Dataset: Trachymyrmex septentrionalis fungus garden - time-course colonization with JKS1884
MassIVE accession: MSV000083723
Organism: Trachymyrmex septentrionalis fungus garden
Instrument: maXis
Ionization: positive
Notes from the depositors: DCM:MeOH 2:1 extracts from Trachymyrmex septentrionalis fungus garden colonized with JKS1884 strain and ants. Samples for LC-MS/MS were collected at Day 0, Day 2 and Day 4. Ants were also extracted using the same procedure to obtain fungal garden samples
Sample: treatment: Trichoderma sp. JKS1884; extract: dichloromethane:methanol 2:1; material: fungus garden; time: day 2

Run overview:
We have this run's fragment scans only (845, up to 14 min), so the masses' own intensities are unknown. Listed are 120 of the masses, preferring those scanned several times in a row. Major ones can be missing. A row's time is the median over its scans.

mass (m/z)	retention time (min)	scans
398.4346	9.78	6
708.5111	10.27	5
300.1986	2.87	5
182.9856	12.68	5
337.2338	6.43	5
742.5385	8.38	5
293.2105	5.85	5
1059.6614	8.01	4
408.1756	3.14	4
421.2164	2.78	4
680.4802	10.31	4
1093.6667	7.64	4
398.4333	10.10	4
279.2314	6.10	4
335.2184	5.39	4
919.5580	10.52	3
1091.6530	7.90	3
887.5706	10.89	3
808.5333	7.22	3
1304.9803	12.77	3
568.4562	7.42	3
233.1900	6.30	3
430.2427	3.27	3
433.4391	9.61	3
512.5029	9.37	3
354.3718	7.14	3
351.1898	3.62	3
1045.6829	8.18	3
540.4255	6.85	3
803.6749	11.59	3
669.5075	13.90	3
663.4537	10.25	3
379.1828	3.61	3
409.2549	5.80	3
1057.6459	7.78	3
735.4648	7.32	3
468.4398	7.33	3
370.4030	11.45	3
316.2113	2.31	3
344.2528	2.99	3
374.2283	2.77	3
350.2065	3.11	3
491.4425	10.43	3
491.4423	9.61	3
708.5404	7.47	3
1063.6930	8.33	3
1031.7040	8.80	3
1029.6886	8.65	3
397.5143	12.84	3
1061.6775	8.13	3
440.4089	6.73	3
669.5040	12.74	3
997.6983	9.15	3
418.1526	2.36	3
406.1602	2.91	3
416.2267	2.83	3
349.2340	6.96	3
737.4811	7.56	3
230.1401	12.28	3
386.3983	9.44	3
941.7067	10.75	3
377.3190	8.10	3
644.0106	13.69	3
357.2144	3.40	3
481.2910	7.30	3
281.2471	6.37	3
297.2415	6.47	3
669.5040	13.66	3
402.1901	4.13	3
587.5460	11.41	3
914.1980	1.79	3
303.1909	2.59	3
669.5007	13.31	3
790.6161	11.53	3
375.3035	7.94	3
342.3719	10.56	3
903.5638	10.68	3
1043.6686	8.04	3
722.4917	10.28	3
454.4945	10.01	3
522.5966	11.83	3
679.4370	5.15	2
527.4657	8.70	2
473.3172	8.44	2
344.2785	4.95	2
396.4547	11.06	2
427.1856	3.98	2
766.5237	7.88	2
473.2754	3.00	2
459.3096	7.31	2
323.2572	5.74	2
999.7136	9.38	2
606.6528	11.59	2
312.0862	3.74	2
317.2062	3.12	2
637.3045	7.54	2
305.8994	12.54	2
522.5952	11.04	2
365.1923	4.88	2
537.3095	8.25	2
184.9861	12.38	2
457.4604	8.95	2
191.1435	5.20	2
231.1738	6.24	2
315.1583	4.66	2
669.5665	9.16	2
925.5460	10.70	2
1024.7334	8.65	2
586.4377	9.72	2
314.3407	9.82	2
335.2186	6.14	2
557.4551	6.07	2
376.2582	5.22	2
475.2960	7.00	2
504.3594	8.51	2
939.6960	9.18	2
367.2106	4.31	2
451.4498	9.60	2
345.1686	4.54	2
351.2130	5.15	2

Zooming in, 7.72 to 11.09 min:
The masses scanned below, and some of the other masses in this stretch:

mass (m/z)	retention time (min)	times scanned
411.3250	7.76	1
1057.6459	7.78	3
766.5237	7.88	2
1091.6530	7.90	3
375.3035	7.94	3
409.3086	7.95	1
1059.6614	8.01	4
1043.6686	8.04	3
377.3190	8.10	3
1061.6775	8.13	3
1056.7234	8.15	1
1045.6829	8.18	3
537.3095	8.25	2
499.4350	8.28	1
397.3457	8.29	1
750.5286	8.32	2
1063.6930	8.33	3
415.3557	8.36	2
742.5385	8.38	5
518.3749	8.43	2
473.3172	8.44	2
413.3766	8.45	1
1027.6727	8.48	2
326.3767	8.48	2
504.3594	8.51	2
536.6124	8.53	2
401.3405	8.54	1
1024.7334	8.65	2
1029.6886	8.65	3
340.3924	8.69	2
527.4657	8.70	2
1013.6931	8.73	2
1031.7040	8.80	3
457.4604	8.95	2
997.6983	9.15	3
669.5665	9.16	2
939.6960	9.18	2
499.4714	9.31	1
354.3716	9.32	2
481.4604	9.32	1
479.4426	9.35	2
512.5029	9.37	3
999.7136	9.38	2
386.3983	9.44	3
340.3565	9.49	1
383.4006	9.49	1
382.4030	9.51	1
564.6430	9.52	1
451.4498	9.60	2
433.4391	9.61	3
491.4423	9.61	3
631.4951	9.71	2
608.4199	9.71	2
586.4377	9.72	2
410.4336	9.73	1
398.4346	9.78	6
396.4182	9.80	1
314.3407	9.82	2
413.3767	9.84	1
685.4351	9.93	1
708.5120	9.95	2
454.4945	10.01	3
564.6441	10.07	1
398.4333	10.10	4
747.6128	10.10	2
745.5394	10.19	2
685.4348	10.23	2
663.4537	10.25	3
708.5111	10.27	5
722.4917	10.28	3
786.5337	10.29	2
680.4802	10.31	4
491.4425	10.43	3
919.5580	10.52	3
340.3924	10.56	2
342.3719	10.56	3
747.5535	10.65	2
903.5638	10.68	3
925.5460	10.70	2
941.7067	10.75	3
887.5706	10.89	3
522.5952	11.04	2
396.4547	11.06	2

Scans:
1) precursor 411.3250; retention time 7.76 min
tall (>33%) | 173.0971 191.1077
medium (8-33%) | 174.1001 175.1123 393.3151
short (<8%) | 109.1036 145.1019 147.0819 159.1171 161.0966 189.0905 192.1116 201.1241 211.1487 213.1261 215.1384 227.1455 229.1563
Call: The ion is C28H43O2+. Confidence 1.00. Likely class: Steroids and steroid derivatives.
Assigned peaks:
- m/z 145.1019 C11H13+
- m/z 147.0819 C10H11O+
- m/z 173.0971 C12H13O+
- m/z 175.1123 C12H15O+
- m/z 191.1077 C12H15O2+
- m/z 393.3151 C28H41O+ (loss of H2O)

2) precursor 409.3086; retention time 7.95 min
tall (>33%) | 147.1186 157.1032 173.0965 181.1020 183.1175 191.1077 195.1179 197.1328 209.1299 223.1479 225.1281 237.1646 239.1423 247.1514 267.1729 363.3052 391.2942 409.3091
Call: The ion is C28H41O2+. Confidence 0.93.
Assigned peaks:
- m/z 147.1186 C11H15+
- m/z 173.0965 C12H13O+
- m/z 181.1020 C14H13+
- m/z 183.1175 C14H15+
- m/z 191.1077 C12H15O2+
- m/z 195.1179 C15H15+
- m/z 197.1328 C15H17+
- m/z 223.1479 C17H19+ (loss of C11H22O2)
- m/z 225.1281 C16H17O+ (loss of C12H24O)
- m/z 237.1646 C18H21+ (loss of C10H20O2)
- m/z 363.3052 C27H39+ (loss of CH2O2)
- m/z 409.3091 C28H41O2+ (precursor)

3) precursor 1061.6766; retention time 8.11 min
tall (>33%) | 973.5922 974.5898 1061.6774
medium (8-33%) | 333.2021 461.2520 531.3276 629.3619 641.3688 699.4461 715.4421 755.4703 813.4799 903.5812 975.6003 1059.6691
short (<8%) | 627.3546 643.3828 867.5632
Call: No annotation.

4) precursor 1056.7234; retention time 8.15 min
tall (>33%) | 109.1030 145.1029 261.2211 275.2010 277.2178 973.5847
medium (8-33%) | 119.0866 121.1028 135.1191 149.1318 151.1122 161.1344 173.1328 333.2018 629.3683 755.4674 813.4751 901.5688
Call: Low-mass fragments fit 173.1328 C13H17+, 161.1344 C12H17+, 145.1029 C11H13+, 121.1028 C9H13+, 119.0866 C9H11+.

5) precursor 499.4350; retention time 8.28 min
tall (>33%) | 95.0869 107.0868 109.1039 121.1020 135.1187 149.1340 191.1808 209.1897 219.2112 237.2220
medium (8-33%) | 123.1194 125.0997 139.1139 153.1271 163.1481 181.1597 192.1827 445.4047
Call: C30H59O5+; most likely C30H58O5 as [M+H]+. No structure assigned. Confidence 0.96.
Assigned peaks:
- m/z 95.0869 C7H11+
- m/z 107.0868 C8H11+
- m/z 121.1020 C9H13+
- m/z 149.1340 C11H17+
- m/z 163.1481 C12H19+
- m/z 181.1597 C12H21O+
- m/z 191.1808 C14H23+
- m/z 209.1897 C14H25O+
- m/z 219.2112 C16H27+
- m/z 237.2220 C16H29O+
- m/z 445.4047 C30H53O2+ (loss of 3 H2O)

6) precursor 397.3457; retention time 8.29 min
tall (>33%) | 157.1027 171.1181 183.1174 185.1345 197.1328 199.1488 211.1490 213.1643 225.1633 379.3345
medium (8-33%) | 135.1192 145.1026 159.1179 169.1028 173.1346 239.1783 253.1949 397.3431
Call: The ion is C28H45O+. Confidence 1.00. Likely class: Steroids and steroid derivatives.
Assigned peaks:
- m/z 145.1026 C11H13+
- m/z 157.1027 C12H13+
- m/z 159.1179 C12H15+
- m/z 169.1028 C13H13+
- m/z 171.1181 C13H15+
- m/z 183.1174 C14H15+
- m/z 185.1345 C14H17+
- m/z 197.1328 C15H17+
- m/z 199.1488 C15H19+ (loss of C13H26O)
- m/z 211.1490 C16H19+ (loss of C12H26O)
- m/z 213.1643 C16H21+ (loss of C12H24O)
- m/z 253.1949 C19H25+ (loss of C9H20O)

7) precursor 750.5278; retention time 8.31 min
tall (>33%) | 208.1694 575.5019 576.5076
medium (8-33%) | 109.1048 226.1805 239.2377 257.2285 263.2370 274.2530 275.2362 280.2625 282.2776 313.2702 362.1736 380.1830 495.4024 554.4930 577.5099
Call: Ion formula probably C39H77NO10P+. Confidence 0.77.
Assigned peaks:
- m/z 208.1694 C13H22NO+
- m/z 226.1805 C13H24NO2+
- m/z 239.2377 C16H31O+
- m/z 257.2285 C19H29+
- m/z 263.2370 C18H31O+
- m/z 274.2530 C19H32N+
- m/z 362.1736 C16H29NO6P+
- m/z 380.1830 C16H31NO7P+

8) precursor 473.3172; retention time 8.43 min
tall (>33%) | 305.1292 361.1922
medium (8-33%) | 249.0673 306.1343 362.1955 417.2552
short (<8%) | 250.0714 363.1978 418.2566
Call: C29H46O3P+; most likely C29H45O3P as [M+H]+. No structure assigned. Confidence 0.94. Likely class: Benzene and substituted derivatives.
Assigned peaks:
- m/z 249.0673 C13H14O3P+
- m/z 361.1922 C21H30O3P+ (loss of C8H16)
- m/z 417.2552 C25H38O3P+ (loss of C4H8)
Possible structures for C29H45O3P [M+H]+ (probability):
- CC(C)(C)c1ccc(OP(C)(=O)Oc2ccc(C(C)(C)C)cc2C(C)(C)C)c(C(C)(C)C)c1: 0.25
- bis(2,4-ditert-butylphenyl) methyl phosphite, COP(Oc1ccc(C(C)(C)C)cc1C(C)(C)C)Oc1ccc(C(C)(C)C)cc1C(C)(C)C: 0.14
- Cc1cc(C(C)(C)C)c(OP(O)Oc2ccc(C(C)(C)C)cc2C(C)(C)C)c(C(C)(C)C)c1: 0.11
- other: 0.50

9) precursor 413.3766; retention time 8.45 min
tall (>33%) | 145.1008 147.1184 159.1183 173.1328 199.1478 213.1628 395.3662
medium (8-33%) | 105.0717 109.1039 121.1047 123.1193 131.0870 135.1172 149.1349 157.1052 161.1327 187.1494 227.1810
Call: The ion is C29H49O+. Confidence 0.99. Likely class: Steroids and steroid derivatives.
Assigned peaks:
- m/z 131.0870 C10H11+
- m/z 135.1172 C10H15+
- m/z 145.1008 C11H13+
- m/z 147.1184 C11H15+
- m/z 159.1183 C12H15+
- m/z 161.1327 C12H17+
- m/z 173.1328 C13H17+
- m/z 187.1494 C14H19+
- m/z 227.1810 C17H23+ (loss of C12H26O)

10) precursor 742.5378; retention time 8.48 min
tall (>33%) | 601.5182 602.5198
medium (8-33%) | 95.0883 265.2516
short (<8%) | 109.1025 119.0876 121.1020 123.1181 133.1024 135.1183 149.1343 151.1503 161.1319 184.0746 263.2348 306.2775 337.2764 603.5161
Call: PE 36:3, C41H76NO8P, [M+H]+; phosphatidylethanolamine by its class-specific fragments. Sum composition; the individual chains are not resolved.
Assigned peaks:
- m/z 109.1025 C8H13+
- m/z 121.1020 C9H13+
- m/z 135.1183 C10H15+
- m/z 149.1343 C11H17+
- m/z 337.2764 C21H37O3+
- m/z 601.5182 C39H69O4+ (loss of C2H8NO4P)
- m/z 603.5161 C35H72O5P+ (loss of C6H5NO3)

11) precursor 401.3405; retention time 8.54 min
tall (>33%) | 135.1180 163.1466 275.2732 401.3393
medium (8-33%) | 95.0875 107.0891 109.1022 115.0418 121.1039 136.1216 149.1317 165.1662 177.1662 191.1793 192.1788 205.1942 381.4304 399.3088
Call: Low-mass fragments fit 135.1180 C10H15+, 109.1022 C8H13+.

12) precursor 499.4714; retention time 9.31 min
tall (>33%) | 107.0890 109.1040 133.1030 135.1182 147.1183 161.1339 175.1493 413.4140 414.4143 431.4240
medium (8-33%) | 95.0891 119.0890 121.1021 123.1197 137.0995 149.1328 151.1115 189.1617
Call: The ion is C31H63O4+. Confidence 0.99. Likely class: Fatty Acyls.
Assigned peaks:
- m/z 121.1021 C9H13+
- m/z 133.1030 C10H13+
- m/z 135.1182 C10H15+
- m/z 147.1183 C11H15+
- m/z 149.1328 C11H17+
- m/z 151.1115 C10H15O+
- m/z 161.1339 C12H17+
- m/z 175.1493 C13H19+
- m/z 413.4140 C30H53+
- m/z 431.4240 C30H55O+

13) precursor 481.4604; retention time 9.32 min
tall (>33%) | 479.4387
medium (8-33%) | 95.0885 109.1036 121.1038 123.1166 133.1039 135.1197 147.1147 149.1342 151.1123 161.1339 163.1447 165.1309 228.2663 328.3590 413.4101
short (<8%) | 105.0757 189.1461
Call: The ion is C31H61O3+. Another ion of the same compound would help confirm this.

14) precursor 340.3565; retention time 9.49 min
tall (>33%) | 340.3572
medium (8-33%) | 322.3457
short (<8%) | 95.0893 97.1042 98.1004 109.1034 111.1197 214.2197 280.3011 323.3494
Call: The ion is C22H46NO+. A better scan would help confirm this.

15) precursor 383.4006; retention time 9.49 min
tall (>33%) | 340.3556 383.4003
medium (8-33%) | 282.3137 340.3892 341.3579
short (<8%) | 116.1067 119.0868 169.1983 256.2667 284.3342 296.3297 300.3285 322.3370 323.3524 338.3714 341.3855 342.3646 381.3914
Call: Ion formula probably C24H51N2O+. A better scan would help confirm this.

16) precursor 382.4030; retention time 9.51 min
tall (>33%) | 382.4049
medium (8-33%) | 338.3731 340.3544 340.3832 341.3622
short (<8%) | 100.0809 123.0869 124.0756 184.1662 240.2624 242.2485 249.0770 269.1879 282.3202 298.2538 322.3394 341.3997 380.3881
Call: Ion formula probably C25H52NO+. A better scan would help confirm this.

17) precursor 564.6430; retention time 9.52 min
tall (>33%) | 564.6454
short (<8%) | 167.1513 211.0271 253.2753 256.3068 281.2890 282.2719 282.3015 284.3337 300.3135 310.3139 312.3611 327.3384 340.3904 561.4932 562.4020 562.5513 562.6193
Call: Ion formula probably C39H82N+.

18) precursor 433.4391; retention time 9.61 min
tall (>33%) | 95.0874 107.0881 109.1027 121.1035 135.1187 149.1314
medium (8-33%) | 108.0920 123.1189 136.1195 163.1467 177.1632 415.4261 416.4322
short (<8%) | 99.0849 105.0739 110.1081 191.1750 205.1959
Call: Ion formula probably C30H57O+. Some main peaks are unassigned, so the spectrum may be mixed.

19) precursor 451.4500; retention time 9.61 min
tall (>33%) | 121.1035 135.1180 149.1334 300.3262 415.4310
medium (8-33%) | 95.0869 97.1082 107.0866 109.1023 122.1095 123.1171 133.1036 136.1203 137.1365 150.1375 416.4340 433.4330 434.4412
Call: Ion formula probably C30H59O2+. Confidence 0.75.
Assigned peaks:
- m/z 95.0869 C7H11+
- m/z 107.0866 C8H11+
- m/z 109.1023 C8H13+
- m/z 123.1171 C9H15+
- m/z 135.1180 C10H15+
- m/z 149.1334 C11H17+
- m/z 415.4310 C30H55+ (loss of 2 H2O)
Possible structures for C30H60O3 [M+H-H2O]+ (probability):
- 7-hydroxytriacontanoic acid, CCCCCCCCCCCCCCCCCCCCCCCC(O)CCCCCC(=O)O: 0.06
- 5-hydroxytriacontanoic acid, CCCCCCCCCCCCCCCCCCCCCCCCCC(O)CCCC(=O)O: 0.03
- 6-hydroxytriacontanoic acid, CCCCCCCCCCCCCCCCCCCCCCCCC(O)CCCCC(=O)O: 0.03
- other: 0.88

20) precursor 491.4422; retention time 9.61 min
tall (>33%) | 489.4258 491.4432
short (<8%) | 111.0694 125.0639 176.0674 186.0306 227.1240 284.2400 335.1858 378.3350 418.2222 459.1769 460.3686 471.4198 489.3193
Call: Ion formula probably C30H60NaO3+. A better scan would help confirm this.

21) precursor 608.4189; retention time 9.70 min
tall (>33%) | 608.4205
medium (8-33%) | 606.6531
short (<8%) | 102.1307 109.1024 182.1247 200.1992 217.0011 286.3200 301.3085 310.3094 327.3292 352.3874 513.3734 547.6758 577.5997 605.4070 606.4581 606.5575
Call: Ion formula probably C36H60NNaO3P+. Another ion of the same compound would help confirm this.

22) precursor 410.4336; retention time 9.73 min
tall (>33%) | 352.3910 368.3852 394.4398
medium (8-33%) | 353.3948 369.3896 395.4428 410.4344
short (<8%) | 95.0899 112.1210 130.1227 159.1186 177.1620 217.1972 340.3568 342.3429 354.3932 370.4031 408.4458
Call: Ion formula probably C27H56NO+.

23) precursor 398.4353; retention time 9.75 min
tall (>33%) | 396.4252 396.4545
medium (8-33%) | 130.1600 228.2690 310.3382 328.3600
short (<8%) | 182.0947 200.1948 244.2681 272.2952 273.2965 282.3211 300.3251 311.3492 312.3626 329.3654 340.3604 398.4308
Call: Ion formula probably C26H56NO+. A better scan would help confirm this. Some main peaks are unassigned, so the spectrum may be mixed.

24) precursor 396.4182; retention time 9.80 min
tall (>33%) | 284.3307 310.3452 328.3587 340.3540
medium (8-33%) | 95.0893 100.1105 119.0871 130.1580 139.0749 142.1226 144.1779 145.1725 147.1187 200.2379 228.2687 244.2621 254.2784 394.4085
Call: Ion formula probably C26H54NO+.

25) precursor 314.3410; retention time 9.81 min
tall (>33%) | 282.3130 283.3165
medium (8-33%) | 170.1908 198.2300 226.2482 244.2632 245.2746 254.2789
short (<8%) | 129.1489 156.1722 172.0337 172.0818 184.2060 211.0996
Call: Ion formula probably C20H44NO+. A better scan would help confirm this.

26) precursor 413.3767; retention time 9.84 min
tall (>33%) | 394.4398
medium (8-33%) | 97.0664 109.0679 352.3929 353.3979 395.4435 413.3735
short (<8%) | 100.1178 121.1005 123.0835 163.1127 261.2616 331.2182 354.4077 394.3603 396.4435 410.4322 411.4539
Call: Ion formula probably C29H49O+. Some main peaks are unassigned, so the spectrum may be mixed.

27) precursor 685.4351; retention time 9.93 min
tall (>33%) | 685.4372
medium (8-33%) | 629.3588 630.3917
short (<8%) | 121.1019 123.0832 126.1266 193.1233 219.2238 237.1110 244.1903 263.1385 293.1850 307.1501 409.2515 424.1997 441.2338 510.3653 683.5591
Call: Ion formula probably C42H63NaO4P+. Another ion of the same compound would help confirm this.

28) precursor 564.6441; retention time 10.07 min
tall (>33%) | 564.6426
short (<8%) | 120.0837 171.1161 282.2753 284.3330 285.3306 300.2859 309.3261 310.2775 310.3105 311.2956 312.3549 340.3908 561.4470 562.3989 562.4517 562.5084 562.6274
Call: Ion formula probably C39H82N+.

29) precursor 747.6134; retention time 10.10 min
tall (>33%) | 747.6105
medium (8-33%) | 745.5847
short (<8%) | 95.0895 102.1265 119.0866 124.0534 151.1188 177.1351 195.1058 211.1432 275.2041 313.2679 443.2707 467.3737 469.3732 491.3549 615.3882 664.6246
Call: Ion formula probably C44H84NaO7+. Another ion of the same compound would help confirm this.

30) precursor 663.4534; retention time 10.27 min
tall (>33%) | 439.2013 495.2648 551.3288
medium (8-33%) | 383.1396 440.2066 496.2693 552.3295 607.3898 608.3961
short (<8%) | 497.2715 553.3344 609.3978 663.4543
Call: C42H63O4P, seen as [M+H]+. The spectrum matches Tris(2,4-di-tert-butylphenyl)phosphate, CC(C)(C)c1ccc(OP(=O)(Oc2ccc(C(C)(C)C)cc2C(C)(C)C)Oc2ccc(C(C)(C)C)cc2C(C)(C)C)c(C(C)(C)C)c1 (MSI level 2). (Organic acids and derivatives > Organic phosphoric acids and derivatives).
Assigned peaks:
- m/z 551.3288 C34H48O4P+ (loss of C8H16)
- m/z 663.4543 C42H64O4P+ (precursor)

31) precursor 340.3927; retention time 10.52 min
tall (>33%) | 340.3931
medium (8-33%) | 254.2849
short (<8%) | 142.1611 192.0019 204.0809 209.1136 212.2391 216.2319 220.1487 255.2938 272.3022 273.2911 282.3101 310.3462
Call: The ion is C23H50N+. Confidence 0.91. Likely class: Organonitrogen compounds. A better scan would help confirm this.
Assigned peaks:
- m/z 212.2391 C14H30N+ (loss of C9H20)
- m/z 254.2849 C17H36N+ (loss of C6H14)
- m/z 340.3931 C23H50N+ (precursor)

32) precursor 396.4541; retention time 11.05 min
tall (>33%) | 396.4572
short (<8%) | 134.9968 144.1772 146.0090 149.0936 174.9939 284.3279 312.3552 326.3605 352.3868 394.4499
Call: Ion formula probably C27H58N+. A better scan would help confirm this.

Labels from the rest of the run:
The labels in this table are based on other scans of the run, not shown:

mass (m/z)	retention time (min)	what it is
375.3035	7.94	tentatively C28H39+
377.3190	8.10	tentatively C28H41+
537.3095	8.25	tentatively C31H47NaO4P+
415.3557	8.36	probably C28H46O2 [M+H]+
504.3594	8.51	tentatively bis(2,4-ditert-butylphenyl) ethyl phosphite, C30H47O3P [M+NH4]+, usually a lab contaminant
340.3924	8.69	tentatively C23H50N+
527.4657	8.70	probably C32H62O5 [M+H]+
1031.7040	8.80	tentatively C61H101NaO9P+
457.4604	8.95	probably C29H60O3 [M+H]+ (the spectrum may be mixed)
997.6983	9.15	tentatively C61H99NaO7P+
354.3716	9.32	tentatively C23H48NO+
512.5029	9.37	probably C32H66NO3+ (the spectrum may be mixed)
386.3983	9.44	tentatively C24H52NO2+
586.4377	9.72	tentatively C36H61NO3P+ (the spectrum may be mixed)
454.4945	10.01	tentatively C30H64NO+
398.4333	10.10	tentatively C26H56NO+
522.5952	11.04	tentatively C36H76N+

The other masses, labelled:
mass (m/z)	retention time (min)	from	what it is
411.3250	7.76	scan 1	C28H43O2+
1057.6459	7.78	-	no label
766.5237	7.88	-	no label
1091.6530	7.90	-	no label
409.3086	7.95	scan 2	C28H41O2+
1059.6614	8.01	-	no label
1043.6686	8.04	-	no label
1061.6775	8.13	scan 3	no label
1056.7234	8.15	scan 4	no label
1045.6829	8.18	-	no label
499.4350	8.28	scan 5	probably C30H58O5 [M+H]+
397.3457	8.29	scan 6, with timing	probably [M+H-H2O]+ of the molecule that gives 415.3557 (C28H46O2)
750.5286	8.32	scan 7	tentatively C39H77NO10P+
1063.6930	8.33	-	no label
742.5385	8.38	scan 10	PE 36:3, C41H76NO8P [M+H]+
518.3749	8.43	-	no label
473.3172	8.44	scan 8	probably C29H45O3P [M+H]+
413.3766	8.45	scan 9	C29H49O+
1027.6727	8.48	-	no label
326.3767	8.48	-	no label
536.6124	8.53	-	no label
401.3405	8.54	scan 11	no label
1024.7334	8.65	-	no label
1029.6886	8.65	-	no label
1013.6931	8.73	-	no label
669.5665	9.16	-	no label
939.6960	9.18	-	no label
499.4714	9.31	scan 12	C31H63O4+
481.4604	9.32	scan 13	probably C31H61O3+
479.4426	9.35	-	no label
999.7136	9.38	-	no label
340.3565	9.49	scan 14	probably C22H46NO+
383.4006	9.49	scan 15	tentatively C24H51N2O+
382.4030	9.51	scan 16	tentatively C25H52NO+
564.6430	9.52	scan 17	tentatively C39H82N+
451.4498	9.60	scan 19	tentatively C30H59O2+
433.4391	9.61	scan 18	tentatively C30H57O+ (the spectrum may be mixed)
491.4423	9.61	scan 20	tentatively C30H60NaO3+
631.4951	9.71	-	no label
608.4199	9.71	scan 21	tentatively C36H60NNaO3P+
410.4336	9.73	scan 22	tentatively C27H56NO+
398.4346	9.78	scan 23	tentatively C26H56NO+ (the spectrum may be mixed)
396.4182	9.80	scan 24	tentatively C26H54NO+
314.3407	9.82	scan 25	tentatively C20H44NO+
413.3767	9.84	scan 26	tentatively C29H49O+ (the spectrum may be mixed)
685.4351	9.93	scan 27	tentatively C42H63NaO4P+
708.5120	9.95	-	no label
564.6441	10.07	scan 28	tentatively C39H82N+
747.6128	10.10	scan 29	tentatively C44H84NaO7+
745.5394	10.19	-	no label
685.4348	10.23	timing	probably [M+Na]+ of the molecule that gives 663.4537 (putatively Tris(2,4-di-tert-butylphenyl)phosphate), usually a lab contaminant
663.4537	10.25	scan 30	putatively Tris(2,4-di-tert-butylphenyl)phosphate, C42H63O4P [M+H]+, usually a lab contaminant
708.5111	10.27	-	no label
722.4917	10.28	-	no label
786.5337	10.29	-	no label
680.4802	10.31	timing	probably [M+NH4]+ of the molecule that gives 663.4537 (putatively Tris(2,4-di-tert-butylphenyl)phosphate), usually a lab contaminant
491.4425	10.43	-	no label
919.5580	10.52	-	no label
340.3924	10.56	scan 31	probably C23H50N+
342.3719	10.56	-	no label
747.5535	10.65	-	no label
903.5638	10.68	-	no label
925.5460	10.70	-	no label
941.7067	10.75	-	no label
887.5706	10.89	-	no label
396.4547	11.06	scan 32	tentatively C27H58N+

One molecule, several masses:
- At 8.36 min, 2 masses probably come from one molecule, C28H46O2: 415.3557 [M+H]+ and 397.3457 [M+H-H2O]+.
- At 10.25 min, 3 masses probably come from one molecule, putatively Tris(2,4-di-tert-butylphenyl)phosphate (C42H63O4P), usually a lab contaminant: 663.4537 [M+H]+, 685.4348 [M+Na]+ and 680.4802 [M+NH4]+.